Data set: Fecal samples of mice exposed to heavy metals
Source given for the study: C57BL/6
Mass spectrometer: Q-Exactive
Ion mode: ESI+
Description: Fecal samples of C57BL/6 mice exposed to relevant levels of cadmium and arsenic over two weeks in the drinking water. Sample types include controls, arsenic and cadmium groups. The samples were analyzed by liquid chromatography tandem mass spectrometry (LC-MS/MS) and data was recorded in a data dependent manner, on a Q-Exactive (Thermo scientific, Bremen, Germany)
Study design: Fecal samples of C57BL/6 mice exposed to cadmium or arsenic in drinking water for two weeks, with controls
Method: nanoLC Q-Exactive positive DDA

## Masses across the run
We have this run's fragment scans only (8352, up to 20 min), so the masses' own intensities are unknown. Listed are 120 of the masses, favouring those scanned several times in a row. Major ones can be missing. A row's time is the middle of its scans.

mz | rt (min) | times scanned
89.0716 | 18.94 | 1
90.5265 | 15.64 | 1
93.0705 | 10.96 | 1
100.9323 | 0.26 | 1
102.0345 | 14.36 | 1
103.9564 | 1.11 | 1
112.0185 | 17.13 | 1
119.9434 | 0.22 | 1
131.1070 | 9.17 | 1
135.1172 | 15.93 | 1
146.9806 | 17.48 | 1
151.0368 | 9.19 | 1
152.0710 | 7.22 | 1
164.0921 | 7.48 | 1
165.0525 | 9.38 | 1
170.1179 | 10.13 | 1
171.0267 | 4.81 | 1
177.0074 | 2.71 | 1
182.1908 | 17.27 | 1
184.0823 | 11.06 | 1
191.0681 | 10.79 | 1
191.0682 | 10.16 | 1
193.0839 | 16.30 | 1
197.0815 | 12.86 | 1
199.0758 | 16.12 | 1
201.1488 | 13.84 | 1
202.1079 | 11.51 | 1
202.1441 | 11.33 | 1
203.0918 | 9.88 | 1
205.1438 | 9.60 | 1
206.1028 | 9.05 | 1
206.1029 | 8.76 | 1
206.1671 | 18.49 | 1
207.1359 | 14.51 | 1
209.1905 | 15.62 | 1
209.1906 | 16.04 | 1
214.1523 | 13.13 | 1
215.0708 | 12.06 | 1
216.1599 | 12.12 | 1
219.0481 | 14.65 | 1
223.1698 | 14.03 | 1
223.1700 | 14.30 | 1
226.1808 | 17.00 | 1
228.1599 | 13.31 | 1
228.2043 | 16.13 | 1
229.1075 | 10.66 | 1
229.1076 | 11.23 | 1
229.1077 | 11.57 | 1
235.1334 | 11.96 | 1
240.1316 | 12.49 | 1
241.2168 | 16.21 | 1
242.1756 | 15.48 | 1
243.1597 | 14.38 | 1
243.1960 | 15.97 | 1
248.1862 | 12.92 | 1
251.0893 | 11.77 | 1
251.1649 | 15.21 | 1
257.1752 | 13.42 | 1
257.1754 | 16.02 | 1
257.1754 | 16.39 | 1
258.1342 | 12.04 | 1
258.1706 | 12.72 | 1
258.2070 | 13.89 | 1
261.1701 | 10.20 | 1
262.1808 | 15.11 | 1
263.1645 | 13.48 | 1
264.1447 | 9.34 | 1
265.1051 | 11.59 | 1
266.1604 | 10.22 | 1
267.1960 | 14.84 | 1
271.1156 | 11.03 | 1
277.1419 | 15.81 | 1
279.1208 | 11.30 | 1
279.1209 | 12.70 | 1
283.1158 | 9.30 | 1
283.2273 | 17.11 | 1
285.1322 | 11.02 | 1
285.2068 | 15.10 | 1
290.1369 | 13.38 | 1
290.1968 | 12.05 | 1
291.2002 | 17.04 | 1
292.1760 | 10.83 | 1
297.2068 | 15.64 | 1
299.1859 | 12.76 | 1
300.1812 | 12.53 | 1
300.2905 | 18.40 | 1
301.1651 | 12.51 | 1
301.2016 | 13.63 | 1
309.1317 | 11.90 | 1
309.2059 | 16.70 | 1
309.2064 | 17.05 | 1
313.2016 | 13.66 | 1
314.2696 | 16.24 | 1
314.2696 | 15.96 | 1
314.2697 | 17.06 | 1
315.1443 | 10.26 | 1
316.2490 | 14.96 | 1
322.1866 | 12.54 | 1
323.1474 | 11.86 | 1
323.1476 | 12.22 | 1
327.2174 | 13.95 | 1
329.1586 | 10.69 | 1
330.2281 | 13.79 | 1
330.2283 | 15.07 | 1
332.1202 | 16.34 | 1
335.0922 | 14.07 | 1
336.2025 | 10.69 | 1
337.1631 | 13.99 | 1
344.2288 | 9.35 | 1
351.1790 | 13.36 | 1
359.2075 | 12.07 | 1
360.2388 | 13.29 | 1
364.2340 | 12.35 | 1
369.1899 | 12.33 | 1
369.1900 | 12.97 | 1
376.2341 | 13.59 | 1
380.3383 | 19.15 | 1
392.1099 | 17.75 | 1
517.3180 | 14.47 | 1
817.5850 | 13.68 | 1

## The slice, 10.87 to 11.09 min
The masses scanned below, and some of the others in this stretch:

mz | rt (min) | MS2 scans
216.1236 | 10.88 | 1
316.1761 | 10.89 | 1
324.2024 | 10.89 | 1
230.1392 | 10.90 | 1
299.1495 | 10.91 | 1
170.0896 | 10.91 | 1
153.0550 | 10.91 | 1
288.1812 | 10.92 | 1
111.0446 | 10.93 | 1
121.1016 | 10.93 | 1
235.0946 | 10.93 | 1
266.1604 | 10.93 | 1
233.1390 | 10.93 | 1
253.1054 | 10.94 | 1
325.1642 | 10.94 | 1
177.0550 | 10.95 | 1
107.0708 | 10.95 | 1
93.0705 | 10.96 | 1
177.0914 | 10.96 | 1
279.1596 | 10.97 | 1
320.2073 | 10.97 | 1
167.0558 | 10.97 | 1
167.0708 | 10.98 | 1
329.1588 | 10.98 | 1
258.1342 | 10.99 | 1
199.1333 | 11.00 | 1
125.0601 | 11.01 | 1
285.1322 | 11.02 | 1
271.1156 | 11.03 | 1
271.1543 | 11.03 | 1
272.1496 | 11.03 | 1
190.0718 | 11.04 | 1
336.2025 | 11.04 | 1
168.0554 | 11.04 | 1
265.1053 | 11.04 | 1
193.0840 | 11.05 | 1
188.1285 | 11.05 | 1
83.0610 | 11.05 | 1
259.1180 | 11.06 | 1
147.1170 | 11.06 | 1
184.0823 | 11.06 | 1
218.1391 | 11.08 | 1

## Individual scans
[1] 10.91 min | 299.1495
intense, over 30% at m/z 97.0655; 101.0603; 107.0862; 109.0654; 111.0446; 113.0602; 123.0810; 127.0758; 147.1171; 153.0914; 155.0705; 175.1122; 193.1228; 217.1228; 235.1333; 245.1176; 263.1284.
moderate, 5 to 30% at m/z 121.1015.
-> The ion is C15H23O6+. Confidence 1.00.

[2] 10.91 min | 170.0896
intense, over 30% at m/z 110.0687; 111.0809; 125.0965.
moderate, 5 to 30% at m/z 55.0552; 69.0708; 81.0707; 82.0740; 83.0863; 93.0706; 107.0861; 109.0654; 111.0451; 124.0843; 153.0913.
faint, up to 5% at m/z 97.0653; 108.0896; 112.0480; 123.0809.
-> Losses from the precursor: CH2O2 to 124.0843, C2H4O2 to 110.0687. The ion is C9H13O3+. The selected precursor is its M+1 isotope peak. Confidence 0.97.

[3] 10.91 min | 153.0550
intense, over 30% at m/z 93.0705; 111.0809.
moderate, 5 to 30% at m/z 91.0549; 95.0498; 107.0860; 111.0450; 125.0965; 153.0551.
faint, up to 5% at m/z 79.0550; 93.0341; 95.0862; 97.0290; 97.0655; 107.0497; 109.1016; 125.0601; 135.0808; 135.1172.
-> The ion is C8H9O3+.

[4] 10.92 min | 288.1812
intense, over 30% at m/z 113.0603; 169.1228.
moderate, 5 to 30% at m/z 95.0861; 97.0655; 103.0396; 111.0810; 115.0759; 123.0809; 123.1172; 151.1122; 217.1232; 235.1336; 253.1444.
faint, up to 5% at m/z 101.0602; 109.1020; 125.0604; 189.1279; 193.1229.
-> Losses from the precursor: H2O + NH3 to 253.1444. Peaks explained: 253.1444 C14H21O4+, 235.1336 C14H19O3+, 169.1228 C10H17O2+, 113.0603 C6H9O2+, 103.0396 C4H7O3+, 97.0655 C6H9O+. Likely formula C14H22O5 ([M+NH4]+, ion C14H26NO5+). Confidence 0.90.

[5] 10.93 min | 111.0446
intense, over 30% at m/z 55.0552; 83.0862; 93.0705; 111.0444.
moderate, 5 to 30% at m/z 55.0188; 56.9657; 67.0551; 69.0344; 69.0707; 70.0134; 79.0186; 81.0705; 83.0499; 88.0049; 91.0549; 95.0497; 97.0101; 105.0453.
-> Losses from the precursor: CO to 83.0499, CH4O to 79.0186, C2H2O to 69.0344. Fragments: 83.0499 C5H7O+, 79.0186 C5H3O+, 55.0552 C4H7+, 55.0188 C3H3O+. Likely formula C6H6O2 ([M+H]+, ion C6H7O2+).

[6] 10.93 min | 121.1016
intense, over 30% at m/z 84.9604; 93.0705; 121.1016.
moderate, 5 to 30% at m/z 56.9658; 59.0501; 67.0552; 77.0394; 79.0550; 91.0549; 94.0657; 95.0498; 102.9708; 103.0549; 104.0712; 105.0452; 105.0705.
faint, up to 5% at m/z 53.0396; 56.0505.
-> Losses from the precursor: C2H4 to 93.0705, C3H6 to 79.0550. The ion is C9H13+. Confidence 1.00.
Candidates for C9H14O [M+H-H2O]+, with the chance of each:
  2-methylocta-3,5,7-trien-2-ol, C=CC=CC=CC(C)(C)O: 13%
  nona-3,5,7-trien-2-ol, CC=CC=CC=CC(C)O: 9%
  2,6-dimethylhept-5-en-3-yn-2-ol, CC(C)=CC#CC(C)(C)O: 4%
  other: 74%

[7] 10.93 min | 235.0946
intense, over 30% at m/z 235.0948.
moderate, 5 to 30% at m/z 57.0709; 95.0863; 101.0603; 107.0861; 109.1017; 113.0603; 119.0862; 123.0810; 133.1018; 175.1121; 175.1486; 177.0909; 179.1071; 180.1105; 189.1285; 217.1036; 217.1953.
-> The ion is C11H16NaO4+. Another ion of the same compound would help confirm this. Confidence 0.92.

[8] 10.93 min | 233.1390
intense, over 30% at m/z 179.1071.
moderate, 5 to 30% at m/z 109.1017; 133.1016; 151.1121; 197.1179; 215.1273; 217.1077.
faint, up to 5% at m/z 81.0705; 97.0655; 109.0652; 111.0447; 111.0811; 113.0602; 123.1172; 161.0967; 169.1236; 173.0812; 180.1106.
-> Peaks explained: 197.1179 C11H17O3+, 179.1071 C11H15O2+, 151.1121 C10H15O+, 133.1016 C10H13+. Likely formula C11H20O5 ([M+H]+, ion C11H21O5+). Confidence 0.90.
Candidates for C11H20O5 [M+H]+, with the chance of each:
  3-hydroxyundecanedioic acid, O=C(O)CCCCCCCC(O)CC(=O)O: 45%
  other: 55%

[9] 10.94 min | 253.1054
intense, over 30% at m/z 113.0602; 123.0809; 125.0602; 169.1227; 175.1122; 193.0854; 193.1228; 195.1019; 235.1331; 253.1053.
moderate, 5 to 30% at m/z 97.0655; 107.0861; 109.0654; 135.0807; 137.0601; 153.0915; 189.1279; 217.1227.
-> Losses from the precursor: C2H4O2 to 193.0854. Fragments: 125.0602 C7H9O2+, 113.0602 C6H9O2+. Likely formula C11H18O5 ([M+Na]+, ion C11H18NaO5+). Confidence 0.80.

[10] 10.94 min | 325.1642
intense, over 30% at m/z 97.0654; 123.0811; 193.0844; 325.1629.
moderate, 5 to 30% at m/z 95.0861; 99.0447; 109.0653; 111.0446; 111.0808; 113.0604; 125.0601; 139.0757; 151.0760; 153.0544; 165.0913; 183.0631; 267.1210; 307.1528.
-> Ion formula probably C15H26NaO6+. Confidence 0.61.

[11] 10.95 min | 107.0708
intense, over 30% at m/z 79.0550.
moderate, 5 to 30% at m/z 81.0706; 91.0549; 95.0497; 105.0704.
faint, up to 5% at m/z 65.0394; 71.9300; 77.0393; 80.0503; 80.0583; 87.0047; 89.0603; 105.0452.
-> The ion is C4H11O3+. A better scan would help confirm this. Some main peaks are unassigned, so the spectrum may be mixed.

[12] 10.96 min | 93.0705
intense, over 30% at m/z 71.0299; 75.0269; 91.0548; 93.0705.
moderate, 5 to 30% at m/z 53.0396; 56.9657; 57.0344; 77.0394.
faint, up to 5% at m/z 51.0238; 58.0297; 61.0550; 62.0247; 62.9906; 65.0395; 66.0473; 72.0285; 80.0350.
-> The ion is C7H9+. May be an in-source fragment.

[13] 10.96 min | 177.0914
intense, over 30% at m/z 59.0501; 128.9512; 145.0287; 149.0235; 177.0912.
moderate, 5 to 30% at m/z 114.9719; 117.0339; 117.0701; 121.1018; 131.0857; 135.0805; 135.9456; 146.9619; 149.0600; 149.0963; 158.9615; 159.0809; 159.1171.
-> Losses from the precursor: H2O to 159.0809, CO to 149.0963, C2H2O to 135.0805, CH2O2 to 131.0857. Likely formula C11H12O2 ([M+H]+, ion C11H13O2+).

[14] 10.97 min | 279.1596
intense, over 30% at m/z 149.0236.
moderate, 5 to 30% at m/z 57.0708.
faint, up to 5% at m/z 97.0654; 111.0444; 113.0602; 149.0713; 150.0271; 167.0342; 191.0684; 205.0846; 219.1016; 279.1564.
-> [M+H]+ of C16H22O4; a weak lead is Dibutyl phthalate, CCCCOC(=O)c1ccccc1C(=O)OCCCC or something close to it. Confidence 0.55. Class: Benzene and substituted derivatives.

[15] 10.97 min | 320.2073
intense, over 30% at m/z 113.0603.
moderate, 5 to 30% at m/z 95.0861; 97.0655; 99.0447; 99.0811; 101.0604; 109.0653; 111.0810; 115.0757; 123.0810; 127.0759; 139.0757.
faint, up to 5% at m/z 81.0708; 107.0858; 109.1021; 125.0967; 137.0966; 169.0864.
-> Likely formula C15H26O6 ([M+NH4]+, ion C15H30NO6+). Confidence 0.96.
Candidates for C15H26O6 [M+NH4]+, with the chance of each:
  CC1(C)OCC(C2OC(C)(C)OC2C2COC(C)(C)O2)O1: 11%
  other: 89%

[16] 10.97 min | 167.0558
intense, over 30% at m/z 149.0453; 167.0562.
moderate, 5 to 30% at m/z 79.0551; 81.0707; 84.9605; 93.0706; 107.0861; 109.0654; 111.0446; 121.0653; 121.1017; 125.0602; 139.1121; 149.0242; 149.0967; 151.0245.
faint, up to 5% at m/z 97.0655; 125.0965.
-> Likely siloxane background ion. A better scan would help confirm this. Confidence 0.93.

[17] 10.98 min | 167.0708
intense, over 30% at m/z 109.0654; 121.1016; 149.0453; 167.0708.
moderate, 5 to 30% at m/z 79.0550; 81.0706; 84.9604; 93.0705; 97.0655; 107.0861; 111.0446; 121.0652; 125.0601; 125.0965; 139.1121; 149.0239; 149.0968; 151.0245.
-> Losses from the precursor: C2H2O to 125.0601, CH2O2 to 121.0652, C2H2O3 to 93.0705. Fragments: 125.0601 C7H9O2+, 109.0654 C7H9O+. Likely formula C9H10O3 ([M+H]+, ion C9H11O3+).

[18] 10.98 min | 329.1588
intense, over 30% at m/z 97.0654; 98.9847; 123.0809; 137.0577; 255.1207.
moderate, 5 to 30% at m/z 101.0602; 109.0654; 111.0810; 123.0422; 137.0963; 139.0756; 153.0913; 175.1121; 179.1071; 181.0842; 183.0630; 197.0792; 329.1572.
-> Ion formula probably C16H25O7+. The call may need more than this one scan. Confidence 0.62.
Candidates for C16H24O7 [M+H]+, with the chance of each:
  Rhododendrin, CC(CCc1ccc(O)cc1)OC1OC(CO)C(O)C(O)C1O: 20%
  CC(O)CCc1ccc(OC2OC(CO)C(O)C(O)C2O)cc1: 5%
  other: 75%

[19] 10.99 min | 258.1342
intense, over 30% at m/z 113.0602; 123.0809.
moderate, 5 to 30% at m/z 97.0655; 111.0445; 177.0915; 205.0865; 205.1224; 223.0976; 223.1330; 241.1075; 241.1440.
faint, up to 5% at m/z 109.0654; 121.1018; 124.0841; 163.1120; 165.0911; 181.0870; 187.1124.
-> Likely formula C12H16O5 ([M+NH4]+, ion C12H20NO5+). Confidence 0.90.

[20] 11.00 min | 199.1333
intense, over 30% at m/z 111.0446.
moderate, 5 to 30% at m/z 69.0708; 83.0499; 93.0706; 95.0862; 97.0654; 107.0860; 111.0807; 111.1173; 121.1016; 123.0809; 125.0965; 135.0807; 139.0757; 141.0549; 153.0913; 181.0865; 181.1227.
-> Fragment formulas: 111.0446 C6H7O2+, 69.0708 C5H9+. The ion is C11H19O3+. Confidence 1.00.

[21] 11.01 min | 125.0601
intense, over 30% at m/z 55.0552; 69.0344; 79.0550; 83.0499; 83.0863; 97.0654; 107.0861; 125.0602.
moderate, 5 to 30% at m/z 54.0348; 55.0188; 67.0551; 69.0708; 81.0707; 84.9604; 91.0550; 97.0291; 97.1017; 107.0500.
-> Losses from the precursor: CO to 97.0654, C2H2O to 83.0499, CO2 to 81.0707, CH2O2 to 79.0550. Likely formula C7H8O2 ([M+H]+, ion C7H9O2+). Confidence 0.73.

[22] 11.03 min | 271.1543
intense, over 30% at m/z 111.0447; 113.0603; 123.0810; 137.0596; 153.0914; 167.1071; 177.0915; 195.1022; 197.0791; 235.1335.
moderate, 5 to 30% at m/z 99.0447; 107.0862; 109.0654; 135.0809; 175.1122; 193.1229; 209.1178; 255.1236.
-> Likely formula C14H22O5 ([M+H]+, ion C14H23O5+). Confidence 0.84.

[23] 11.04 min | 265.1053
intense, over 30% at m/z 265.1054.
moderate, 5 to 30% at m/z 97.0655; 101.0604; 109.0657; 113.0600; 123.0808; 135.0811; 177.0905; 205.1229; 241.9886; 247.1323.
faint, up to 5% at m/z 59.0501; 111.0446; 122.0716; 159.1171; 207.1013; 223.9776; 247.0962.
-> Losses from the precursor: H2O to 247.0962. Fragments: 113.0600 C6H9O2+, 101.0604 C5H9O2+, 97.0655 C6H9O+. Ion formula probably C12H18NaO5+. Confidence 0.84.

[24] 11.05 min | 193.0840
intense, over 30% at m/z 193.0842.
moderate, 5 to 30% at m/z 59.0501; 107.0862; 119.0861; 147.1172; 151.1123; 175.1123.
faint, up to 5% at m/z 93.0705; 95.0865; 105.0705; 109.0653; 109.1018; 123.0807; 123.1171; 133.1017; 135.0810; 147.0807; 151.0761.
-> Ion formula probably C9H14NaO3+. Another ion of the same compound would help confirm this.

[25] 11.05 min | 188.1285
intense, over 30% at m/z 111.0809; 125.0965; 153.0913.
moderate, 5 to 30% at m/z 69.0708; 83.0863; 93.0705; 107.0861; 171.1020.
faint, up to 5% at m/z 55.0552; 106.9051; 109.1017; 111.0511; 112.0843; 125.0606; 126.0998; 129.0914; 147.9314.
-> Assigned product ions: 171.1020 C9H15O3+, 153.0913 C9H13O2+, 125.0965 C8H13O+, 111.0809 C7H11O+, 93.0705 C7H9+, 83.0863 C6H11+. The ion is C9H18NO3+. Confidence 1.00. Class: Lactones.

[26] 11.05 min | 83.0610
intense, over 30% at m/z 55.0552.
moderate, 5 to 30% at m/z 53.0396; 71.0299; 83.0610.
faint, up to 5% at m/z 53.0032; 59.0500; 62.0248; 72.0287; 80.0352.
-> Likely formula C4H6N2 ([M+H]+, ion C4H7N2+).

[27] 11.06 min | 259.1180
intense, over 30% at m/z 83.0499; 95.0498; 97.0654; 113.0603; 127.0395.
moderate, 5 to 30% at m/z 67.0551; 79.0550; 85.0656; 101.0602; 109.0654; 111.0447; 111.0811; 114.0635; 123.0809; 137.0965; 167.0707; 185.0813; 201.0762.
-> The ion is C12H19O6+. Confidence 0.94.

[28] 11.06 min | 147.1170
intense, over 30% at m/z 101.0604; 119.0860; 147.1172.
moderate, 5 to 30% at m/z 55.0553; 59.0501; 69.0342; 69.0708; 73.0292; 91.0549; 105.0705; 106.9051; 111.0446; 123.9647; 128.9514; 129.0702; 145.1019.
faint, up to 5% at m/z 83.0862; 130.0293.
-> The ion is C11H15+. Confidence 1.00.

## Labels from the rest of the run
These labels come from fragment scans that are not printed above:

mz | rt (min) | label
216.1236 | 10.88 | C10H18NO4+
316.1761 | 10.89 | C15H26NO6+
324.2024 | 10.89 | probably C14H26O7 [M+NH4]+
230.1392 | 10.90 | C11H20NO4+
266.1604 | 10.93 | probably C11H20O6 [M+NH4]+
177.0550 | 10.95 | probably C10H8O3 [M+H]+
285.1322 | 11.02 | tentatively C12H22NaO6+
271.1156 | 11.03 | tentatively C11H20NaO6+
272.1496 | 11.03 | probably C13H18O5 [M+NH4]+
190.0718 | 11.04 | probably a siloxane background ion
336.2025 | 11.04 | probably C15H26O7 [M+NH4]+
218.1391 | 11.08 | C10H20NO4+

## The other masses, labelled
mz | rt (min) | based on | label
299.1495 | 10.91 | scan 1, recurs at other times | C15H23O6+ (perhaps background, or a peak's tail)
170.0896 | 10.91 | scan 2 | perhaps an isotope peak of C9H13O3+
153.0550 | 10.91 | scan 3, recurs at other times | probably C8H9O3+ (perhaps background, or a peak's tail)
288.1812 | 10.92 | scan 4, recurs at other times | probably C14H22O5 [M+NH4]+ (perhaps background, or a peak's tail)
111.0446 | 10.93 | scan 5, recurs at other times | probably C6H6O2 [M+H]+ (perhaps background, or a peak's tail)
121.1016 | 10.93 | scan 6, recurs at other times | C9H13+ (perhaps background, or a peak's tail)
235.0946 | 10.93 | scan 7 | probably C11H16NaO4+, in a PEG-type series, so probably a contaminant
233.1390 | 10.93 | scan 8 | probably C11H20O5 [M+H]+
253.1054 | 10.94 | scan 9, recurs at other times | probably C11H18O5 [M+Na]+ (perhaps background, or a peak's tail)
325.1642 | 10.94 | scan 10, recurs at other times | tentatively C15H26NaO6+ (perhaps background, or a peak's tail)
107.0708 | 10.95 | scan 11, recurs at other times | probably C4H11O3+ (the spectrum may be mixed) (perhaps background, or a peak's tail)
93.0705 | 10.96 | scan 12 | probably C7H9+
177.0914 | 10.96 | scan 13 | probably C11H12O2 [M+H]+
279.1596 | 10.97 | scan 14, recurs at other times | tentatively Dibutyl phthalate or an isomer, C16H22O4 [M+H]+, usually a lab contaminant (perhaps background, or a peak's tail)
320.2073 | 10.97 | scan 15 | probably C15H26O6 [M+NH4]+
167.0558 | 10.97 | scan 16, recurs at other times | probably a siloxane background ion (perhaps background, or a peak's tail)
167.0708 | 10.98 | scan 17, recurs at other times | probably C9H10O3 [M+H]+ (perhaps background, or a peak's tail)
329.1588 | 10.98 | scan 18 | tentatively C16H25O7+
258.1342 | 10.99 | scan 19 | probably C12H16O5 [M+NH4]+
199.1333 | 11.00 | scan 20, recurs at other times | C11H19O3+ (perhaps background, or a peak's tail)
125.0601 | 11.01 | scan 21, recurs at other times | probably C7H8O2 [M+H]+ (perhaps background, or a peak's tail)
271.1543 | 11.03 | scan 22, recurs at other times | probably C14H22O5 [M+H]+ (perhaps background, or a peak's tail)
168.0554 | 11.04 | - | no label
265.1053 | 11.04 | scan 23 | tentatively C12H18NaO5+
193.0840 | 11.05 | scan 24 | tentatively C9H14NaO3+
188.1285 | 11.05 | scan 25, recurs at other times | C9H18NO3+ (perhaps background, or a peak's tail)
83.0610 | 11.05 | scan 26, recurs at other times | probably C4H6N2 [M+H]+ (perhaps background, or a peak's tail)
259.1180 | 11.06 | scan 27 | C12H19O6+
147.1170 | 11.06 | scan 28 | C11H15+
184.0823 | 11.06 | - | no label